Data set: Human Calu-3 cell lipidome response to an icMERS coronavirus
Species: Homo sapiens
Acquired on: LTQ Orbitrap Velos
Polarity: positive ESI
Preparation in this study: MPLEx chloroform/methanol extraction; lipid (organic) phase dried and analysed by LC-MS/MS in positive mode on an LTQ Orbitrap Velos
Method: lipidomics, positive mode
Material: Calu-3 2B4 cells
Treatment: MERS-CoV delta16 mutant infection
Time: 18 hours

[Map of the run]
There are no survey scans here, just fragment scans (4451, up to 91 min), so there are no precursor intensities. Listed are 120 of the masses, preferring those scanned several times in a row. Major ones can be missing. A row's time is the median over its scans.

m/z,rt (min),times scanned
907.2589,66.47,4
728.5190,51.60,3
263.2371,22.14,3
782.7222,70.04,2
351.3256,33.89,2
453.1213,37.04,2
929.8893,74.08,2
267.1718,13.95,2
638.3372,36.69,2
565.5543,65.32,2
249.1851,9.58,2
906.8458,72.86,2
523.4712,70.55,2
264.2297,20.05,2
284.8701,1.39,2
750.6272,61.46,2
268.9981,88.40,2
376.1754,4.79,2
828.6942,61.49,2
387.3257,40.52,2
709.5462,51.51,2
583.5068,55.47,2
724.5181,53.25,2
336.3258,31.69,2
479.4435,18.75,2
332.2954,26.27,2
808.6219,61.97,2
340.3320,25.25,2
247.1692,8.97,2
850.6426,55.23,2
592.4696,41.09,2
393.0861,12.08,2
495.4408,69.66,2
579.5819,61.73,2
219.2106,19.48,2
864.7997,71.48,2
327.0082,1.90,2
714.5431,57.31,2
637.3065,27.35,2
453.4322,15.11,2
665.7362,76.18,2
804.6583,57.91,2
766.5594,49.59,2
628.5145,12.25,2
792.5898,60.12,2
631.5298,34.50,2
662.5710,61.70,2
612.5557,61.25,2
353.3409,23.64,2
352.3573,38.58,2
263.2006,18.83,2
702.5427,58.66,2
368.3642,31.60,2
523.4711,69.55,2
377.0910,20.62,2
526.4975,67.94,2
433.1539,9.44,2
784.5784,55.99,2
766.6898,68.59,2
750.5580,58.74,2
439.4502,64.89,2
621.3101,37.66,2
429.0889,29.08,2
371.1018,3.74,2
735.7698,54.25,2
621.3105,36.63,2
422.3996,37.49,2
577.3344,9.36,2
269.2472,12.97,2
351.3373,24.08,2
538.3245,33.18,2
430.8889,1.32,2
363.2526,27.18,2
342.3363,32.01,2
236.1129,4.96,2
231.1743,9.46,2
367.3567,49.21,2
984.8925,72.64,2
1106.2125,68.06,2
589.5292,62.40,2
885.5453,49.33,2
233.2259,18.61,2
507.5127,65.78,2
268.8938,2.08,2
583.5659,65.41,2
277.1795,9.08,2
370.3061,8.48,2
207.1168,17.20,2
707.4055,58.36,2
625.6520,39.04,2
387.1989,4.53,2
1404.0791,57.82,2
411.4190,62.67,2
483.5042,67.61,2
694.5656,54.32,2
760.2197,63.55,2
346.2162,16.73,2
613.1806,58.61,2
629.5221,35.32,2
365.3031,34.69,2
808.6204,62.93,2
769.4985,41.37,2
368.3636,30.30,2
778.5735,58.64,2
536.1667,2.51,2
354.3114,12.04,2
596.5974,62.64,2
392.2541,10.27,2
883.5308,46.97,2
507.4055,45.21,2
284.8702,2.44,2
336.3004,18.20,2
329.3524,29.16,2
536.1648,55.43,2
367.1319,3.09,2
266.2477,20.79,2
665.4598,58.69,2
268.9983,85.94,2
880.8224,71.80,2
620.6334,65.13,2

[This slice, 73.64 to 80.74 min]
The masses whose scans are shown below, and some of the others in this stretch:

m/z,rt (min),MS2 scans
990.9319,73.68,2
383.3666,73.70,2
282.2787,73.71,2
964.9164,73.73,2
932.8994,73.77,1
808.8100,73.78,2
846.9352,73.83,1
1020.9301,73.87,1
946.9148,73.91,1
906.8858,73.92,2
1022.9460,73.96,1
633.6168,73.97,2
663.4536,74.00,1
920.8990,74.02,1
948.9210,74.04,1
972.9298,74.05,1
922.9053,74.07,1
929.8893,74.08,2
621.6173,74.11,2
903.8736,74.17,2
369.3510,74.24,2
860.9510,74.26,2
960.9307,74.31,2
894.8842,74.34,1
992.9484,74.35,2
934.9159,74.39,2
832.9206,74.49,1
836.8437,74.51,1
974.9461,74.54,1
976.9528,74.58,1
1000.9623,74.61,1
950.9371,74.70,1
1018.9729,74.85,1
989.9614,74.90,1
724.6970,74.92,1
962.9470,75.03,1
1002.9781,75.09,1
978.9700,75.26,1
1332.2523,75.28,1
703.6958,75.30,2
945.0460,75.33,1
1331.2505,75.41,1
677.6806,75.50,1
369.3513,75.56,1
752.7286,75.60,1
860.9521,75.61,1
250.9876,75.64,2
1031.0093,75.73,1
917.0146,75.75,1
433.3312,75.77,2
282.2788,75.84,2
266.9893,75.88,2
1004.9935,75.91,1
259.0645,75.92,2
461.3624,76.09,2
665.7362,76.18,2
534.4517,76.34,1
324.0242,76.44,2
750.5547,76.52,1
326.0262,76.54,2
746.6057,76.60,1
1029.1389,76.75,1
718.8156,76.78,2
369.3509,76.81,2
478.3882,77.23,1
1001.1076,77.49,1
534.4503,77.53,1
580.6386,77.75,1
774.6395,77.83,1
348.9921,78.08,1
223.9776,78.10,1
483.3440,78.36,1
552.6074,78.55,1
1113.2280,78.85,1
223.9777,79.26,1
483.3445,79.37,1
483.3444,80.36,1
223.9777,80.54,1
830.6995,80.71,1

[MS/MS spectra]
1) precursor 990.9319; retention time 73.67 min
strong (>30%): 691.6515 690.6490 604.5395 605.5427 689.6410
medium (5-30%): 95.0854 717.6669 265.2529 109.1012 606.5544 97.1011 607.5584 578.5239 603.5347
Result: Best ion formula, uncertain: C63H122NO6+. What was isolated is the M+2 isotope of that ion.

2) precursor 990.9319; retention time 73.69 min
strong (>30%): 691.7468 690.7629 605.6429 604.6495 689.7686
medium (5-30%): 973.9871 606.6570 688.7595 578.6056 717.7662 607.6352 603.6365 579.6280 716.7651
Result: Best ion formula, uncertain: C63H122NO6+. What was isolated is the M+2 isotope of that ion.

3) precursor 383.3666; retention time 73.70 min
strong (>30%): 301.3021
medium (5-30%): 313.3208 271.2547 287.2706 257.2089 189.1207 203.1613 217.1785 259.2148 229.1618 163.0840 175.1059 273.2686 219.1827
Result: Best ion formula, uncertain: C28H47+. A better scan would help confirm this. Some main peaks are unassigned, so the spectrum may be mixed.

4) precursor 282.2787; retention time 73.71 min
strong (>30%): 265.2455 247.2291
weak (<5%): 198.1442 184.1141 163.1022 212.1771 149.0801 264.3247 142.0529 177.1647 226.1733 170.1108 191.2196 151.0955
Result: Best ion formula, uncertain: C18H36NO+. Some main peaks are unassigned, so the spectrum may be mixed.

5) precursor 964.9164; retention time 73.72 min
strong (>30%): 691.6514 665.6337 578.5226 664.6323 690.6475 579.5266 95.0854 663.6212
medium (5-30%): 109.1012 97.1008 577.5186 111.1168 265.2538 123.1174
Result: Best ion formula, uncertain: C61H120NO6+. What was isolated is the M+2 isotope of that ion.

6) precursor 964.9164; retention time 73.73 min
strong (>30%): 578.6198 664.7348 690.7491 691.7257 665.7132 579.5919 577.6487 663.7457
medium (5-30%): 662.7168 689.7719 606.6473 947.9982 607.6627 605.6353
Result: Best ion formula, uncertain: C61H120NO6+. What was isolated is the M+2 isotope of that ion.

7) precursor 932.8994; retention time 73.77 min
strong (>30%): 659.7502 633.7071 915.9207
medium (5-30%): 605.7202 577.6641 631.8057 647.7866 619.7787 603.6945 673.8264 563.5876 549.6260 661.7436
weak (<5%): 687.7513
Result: Best ion formula, uncertain: C60H118NO5+. A better scan would help confirm this.

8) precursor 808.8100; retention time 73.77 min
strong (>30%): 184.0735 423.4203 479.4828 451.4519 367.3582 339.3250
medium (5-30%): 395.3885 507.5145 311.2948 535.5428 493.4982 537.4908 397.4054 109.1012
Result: Small ions: 109.1012 C8H13+. No confident formula. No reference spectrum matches.

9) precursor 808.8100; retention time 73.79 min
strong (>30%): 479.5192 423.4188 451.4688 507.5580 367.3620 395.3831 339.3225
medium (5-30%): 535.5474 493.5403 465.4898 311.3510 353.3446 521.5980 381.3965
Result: Best ion formula, uncertain: C52H106NO4+. A better scan would help confirm this.

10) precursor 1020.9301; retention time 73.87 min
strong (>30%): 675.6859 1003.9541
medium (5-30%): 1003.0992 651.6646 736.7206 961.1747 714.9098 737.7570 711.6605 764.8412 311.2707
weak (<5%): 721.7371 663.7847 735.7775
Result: Best ion formula, uncertain: C67H122NO5+. A better scan would help confirm this. Estimated probability 0.72.
Peak formulas, by exact mass:
m/z 651.6646 C43H87O3+
m/z 735.7775 C53H99+
m/z 736.7206 C47H94NO4+
m/z 737.7570 C52H97O+

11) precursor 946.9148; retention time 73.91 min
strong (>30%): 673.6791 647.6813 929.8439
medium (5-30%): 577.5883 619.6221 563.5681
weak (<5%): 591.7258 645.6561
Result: Best ion formula, uncertain: C61H120NO5+. A better scan would help confirm this.

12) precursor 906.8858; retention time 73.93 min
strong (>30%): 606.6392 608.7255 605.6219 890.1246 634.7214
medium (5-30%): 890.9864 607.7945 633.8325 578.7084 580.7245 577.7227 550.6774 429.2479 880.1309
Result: Best ion formula, uncertain: C58H116NO5+. A better scan would help confirm this.

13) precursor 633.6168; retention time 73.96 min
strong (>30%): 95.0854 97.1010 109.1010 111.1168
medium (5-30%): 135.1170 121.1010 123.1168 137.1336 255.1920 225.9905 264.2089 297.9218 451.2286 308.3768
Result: Formula candidates: C42H81O3+ 0.80. Top candidate: [M+H]+ of C42H80O3. Assuming C42H81O3+: fragment formulas: 135.1170 C10H15+, 123.1168 C9H15+, 121.1010 C9H13+, 111.1168 C8H15+, 109.1010 C8H13+, 97.1010 C7H13+, 95.0854 C7H11+. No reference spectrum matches.

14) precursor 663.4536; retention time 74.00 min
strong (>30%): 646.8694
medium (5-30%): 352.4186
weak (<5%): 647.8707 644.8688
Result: Ion formula C42H64O4P+; adduct and structure open. A better scan would help confirm this.

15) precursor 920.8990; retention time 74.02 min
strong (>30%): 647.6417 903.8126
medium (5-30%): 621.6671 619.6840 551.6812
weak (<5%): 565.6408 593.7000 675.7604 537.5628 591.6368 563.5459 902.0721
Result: Best ion formula, uncertain: C59H118NO5+. A better scan would help confirm this.

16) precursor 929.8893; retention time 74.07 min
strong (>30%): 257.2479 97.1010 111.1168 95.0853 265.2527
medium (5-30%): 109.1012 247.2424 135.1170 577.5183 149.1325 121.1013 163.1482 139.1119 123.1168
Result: C61H117O5+; most likely C61H116O5 as [M+H]+. No structure assigned. Estimated probability 0.81.
Peak formulas, by exact mass:
m/z 95.0853 C7H11+
m/z 97.1010 C7H13+
m/z 109.1012 C8H13+
m/z 111.1168 C8H15+
m/z 121.1013 C9H13+
m/z 123.1168 C9H15+
m/z 135.1170 C10H15+
m/z 139.1119 C9H15O+
m/z 149.1325 C11H17+
m/z 163.1482 C12H19+
m/z 247.2424 C18H31+
m/z 257.2479 C16H33O2+
m/z 265.2527 C18H33O+
m/z 577.5183 C37H69O4+

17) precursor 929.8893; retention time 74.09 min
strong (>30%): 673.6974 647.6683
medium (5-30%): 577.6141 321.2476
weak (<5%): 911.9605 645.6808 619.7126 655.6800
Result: Best ion formula, uncertain: C61H117O5+. A better scan would help confirm this.

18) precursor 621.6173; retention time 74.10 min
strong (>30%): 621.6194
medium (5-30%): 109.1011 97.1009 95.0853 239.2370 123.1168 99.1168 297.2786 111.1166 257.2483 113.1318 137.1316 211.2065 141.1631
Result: Formula candidates: C41H81O3+ 0.83. Top candidate: [M+H]+ of C41H80O3. Assuming C41H81O3+: peaks explained: 297.2786 C19H37O2+, 257.2483 C16H33O2+, 239.2370 C16H31O+, 211.2065 C14H27O+, 141.1631 C10H21+, 137.1316 C10H17+, 123.1168 C9H15+, 113.1318 C8H17+, 111.1166 C8H15+, 109.1011 C8H13+, 99.1168 C7H15+, 97.1009 C7H13+, 95.0853 C7H11+. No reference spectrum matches.

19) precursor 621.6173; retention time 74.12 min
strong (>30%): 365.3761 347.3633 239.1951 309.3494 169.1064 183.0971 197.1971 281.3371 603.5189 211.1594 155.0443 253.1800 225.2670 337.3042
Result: Best ion formula, uncertain: C41H81O3+.

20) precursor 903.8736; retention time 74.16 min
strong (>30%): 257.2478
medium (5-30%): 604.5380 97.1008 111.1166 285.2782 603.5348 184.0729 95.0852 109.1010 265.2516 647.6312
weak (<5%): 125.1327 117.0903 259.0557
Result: Best ion formula, uncertain: C59H115O5+.
Peak formulas, by exact mass:
m/z 95.0852 C7H11+
m/z 97.1008 C7H13+
m/z 109.1010 C8H13+
m/z 111.1166 C8H15+
m/z 117.0903 C6H13O2+
m/z 125.1327 C9H17+
m/z 257.2478 C16H33O2+
m/z 265.2516 C18H33O+
m/z 285.2782 C18H37O2+
m/z 647.6312 C43H83O3+

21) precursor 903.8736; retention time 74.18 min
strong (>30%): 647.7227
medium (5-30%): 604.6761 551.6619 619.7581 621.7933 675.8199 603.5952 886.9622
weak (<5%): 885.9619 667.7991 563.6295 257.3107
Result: Best ion formula, uncertain: C59H115O5+. A better scan would help confirm this.

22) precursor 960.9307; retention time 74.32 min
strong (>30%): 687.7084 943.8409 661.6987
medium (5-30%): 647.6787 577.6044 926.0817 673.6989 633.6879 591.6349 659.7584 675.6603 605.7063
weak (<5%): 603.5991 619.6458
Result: Best ion formula, uncertain: C62H122NO5+. A better scan would help confirm this.

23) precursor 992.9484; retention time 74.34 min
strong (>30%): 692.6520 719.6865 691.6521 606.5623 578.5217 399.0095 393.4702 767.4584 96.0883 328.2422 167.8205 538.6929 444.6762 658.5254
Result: Best ion formula, uncertain: C63H124NO6+. What was isolated is the M+2 isotope of that ion.

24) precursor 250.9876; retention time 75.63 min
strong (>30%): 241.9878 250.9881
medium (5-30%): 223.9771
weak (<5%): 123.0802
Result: Likely inorganic or metal-containing ion. Estimated probability 0.80.

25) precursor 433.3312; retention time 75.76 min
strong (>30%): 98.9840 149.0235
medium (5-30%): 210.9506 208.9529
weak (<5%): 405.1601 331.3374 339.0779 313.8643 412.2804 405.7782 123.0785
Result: Best ion formula, uncertain: C27H45O4+. Some main peaks are unassigned, so the spectrum may be mixed.

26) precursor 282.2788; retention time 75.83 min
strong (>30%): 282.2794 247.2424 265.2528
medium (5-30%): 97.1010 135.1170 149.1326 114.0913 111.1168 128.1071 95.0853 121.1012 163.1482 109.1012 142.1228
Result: Tentatively the lipid FA 18:1 amide (C18H35NO, [M+H]+). Estimated probability 0.61.
Peak formulas, by exact mass:
m/z 95.0853 C7H11+
m/z 97.1010 C7H13+
m/z 109.1012 C8H13+
m/z 111.1168 C8H15+
m/z 114.0913 C6H12NO+
m/z 121.1012 C9H13+
m/z 128.1071 C7H14NO+
m/z 135.1170 C10H15+
m/z 142.1228 C8H16NO+
m/z 149.1326 C11H17+
m/z 247.2424 C18H31+ loss of H2O + NH3
m/z 265.2528 C18H33O+ loss of NH3
m/z 282.2794 precursor

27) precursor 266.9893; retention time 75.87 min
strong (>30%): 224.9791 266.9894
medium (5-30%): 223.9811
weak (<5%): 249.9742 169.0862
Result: Likely inorganic or metal-containing ion. Estimated probability 0.80.

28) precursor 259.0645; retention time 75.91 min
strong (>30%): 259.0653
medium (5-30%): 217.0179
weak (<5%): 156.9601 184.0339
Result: Best ion formula, uncertain: C12H11N4OS+. Estimated probability 0.59.
Peak formulas, by exact mass:
m/z 217.0179 C9H5N4OS+ loss of C3H6
m/z 259.0653 precursor

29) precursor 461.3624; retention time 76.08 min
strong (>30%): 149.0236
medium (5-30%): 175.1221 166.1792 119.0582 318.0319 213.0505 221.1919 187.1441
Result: Best ion formula, uncertain: C29H49O4+. Estimated probability 0.59.
Chance of each structure for C29H48O4 [M+H]+:
1-O-decyl 2-O-undecyl benzene-1,2-dicarboxylate, CCCCCCCCCCCOC(=O)c1ccccc1C(=O)OCCCCCCCCCC (0.17)
1-O-decyl 2-O-(9-methyldecyl) benzene-1,2-dicarboxylate, CCCCCCCCCCOC(=O)c1ccccc1C(=O)OCCCCCCCCC(C)C (0.05)
1-O-hexadecyl 2-O-(3-methylbutyl) benzene-1,2-dicarboxylate, CCCCCCCCCCCCCCCCOC(=O)c1ccccc1C(=O)OCCC(C)C (0.04)
something else (0.74)
Peak formulas, by exact mass:
m/z 149.0236 C8H5O3+

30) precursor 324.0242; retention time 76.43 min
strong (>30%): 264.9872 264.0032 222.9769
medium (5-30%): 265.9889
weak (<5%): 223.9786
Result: Losses from the precursor: C2H4O2 to 264.0032. Formula candidates: C8H16KNO8P+ 0.50. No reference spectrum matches.

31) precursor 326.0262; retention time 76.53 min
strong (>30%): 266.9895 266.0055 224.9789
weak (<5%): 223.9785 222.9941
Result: Losses from the precursor: C2H4O2 to 266.0055. Formula candidates: C12H12N3O4S2+ 0.90. Top candidate: [M+H]+ of C12H11N3O4S2. Assuming C12H12N3O4S2+: assigned product ions: 266.9895 C10H7N2O3S2+, 266.0055 C10H8N3O2S2+, 224.9789 C8H5N2O2S2+. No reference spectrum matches.

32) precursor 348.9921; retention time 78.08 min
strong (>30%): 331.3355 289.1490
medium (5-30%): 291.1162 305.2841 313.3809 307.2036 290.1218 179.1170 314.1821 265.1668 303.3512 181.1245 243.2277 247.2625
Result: No confident formula. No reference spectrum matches.

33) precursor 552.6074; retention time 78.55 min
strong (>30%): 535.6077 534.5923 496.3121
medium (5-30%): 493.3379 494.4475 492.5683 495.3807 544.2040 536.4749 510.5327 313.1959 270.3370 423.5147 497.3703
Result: Best ion formula, uncertain: C37H78NO+.

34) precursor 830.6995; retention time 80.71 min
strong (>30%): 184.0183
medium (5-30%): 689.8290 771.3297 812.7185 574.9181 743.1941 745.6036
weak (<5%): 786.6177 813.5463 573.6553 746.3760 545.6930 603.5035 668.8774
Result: Ion formula C48H97NO7P+; adduct and structure open. A better scan would help confirm this.

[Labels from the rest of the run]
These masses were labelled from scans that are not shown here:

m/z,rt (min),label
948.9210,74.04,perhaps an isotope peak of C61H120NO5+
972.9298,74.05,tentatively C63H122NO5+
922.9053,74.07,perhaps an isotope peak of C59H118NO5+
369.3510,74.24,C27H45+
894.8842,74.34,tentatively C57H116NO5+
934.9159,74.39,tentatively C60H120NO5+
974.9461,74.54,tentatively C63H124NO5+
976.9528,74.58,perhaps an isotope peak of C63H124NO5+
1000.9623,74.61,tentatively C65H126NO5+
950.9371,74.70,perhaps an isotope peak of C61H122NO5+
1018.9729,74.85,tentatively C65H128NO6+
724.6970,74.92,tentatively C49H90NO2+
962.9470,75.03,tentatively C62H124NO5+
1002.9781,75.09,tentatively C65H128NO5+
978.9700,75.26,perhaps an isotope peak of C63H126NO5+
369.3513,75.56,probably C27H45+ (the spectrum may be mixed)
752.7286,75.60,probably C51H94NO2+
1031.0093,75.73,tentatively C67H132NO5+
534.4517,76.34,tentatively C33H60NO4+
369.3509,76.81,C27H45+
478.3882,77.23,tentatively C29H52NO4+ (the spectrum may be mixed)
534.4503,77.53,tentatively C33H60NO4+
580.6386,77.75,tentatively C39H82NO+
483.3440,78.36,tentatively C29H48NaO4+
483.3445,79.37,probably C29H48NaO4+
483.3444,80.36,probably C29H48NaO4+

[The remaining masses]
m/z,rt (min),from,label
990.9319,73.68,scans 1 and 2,perhaps an isotope peak of C63H122NO6+
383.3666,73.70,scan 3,tentatively C28H47+ (the spectrum may be mixed)
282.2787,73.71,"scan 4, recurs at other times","tentatively C18H36NO+ (the spectrum may be mixed) (perhaps background, or a peak's tail)"
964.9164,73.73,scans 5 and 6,perhaps an isotope peak of C61H120NO6+
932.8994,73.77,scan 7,tentatively C60H118NO5+
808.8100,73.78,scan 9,tentatively C52H106NO4+
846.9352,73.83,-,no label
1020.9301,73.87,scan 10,tentatively C67H122NO5+
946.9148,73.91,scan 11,tentatively C61H120NO5+
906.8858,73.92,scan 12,tentatively C58H116NO5+
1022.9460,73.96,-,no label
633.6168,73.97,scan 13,no label
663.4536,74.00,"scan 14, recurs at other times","probably C42H64O4P+ (perhaps background, or a peak's tail)"
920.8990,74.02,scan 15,tentatively C59H118NO5+
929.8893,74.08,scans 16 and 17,probably C61H116O5 [M+H]+
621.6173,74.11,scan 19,tentatively C41H81O3+
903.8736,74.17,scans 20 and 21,tentatively C59H115O5+
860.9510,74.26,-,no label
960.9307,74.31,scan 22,tentatively C62H122NO5+
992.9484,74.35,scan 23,perhaps an isotope peak of C63H124NO6+
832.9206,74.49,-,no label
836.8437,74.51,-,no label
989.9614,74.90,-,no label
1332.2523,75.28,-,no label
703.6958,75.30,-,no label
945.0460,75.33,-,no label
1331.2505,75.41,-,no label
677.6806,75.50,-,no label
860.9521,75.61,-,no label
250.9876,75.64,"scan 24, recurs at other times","probably an inorganic or metal-containing ion (perhaps background, or a peak's tail)"
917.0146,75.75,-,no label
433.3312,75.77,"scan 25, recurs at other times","tentatively C27H45O4+ (the spectrum may be mixed) (perhaps background, or a peak's tail)"
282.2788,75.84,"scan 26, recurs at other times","tentatively FA 18:1 amide, C18H35NO [M+H]+, usually a lab contaminant (perhaps background, or a peak's tail)"
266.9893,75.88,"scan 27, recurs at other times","probably an inorganic or metal-containing ion (perhaps background, or a peak's tail)"
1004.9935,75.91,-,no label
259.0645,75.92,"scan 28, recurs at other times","tentatively C12H11N4OS+ (perhaps background, or a peak's tail)"
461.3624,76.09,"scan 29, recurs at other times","tentatively C29H49O4+ (perhaps background, or a peak's tail)"
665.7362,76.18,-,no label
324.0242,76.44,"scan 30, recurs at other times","no label (perhaps background, or a peak's tail)"
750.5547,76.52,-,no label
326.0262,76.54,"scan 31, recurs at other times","no label (perhaps background, or a peak's tail)"
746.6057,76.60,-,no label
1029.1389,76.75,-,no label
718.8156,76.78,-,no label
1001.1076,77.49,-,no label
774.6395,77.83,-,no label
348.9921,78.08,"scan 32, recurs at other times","no label (perhaps background, or a peak's tail)"
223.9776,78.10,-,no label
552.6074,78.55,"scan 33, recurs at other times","tentatively C37H78NO+ (perhaps background, or a peak's tail)"
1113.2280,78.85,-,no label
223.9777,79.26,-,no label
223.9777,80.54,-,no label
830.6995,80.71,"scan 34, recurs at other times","probably C48H97NO7P+ (perhaps background, or a peak's tail)"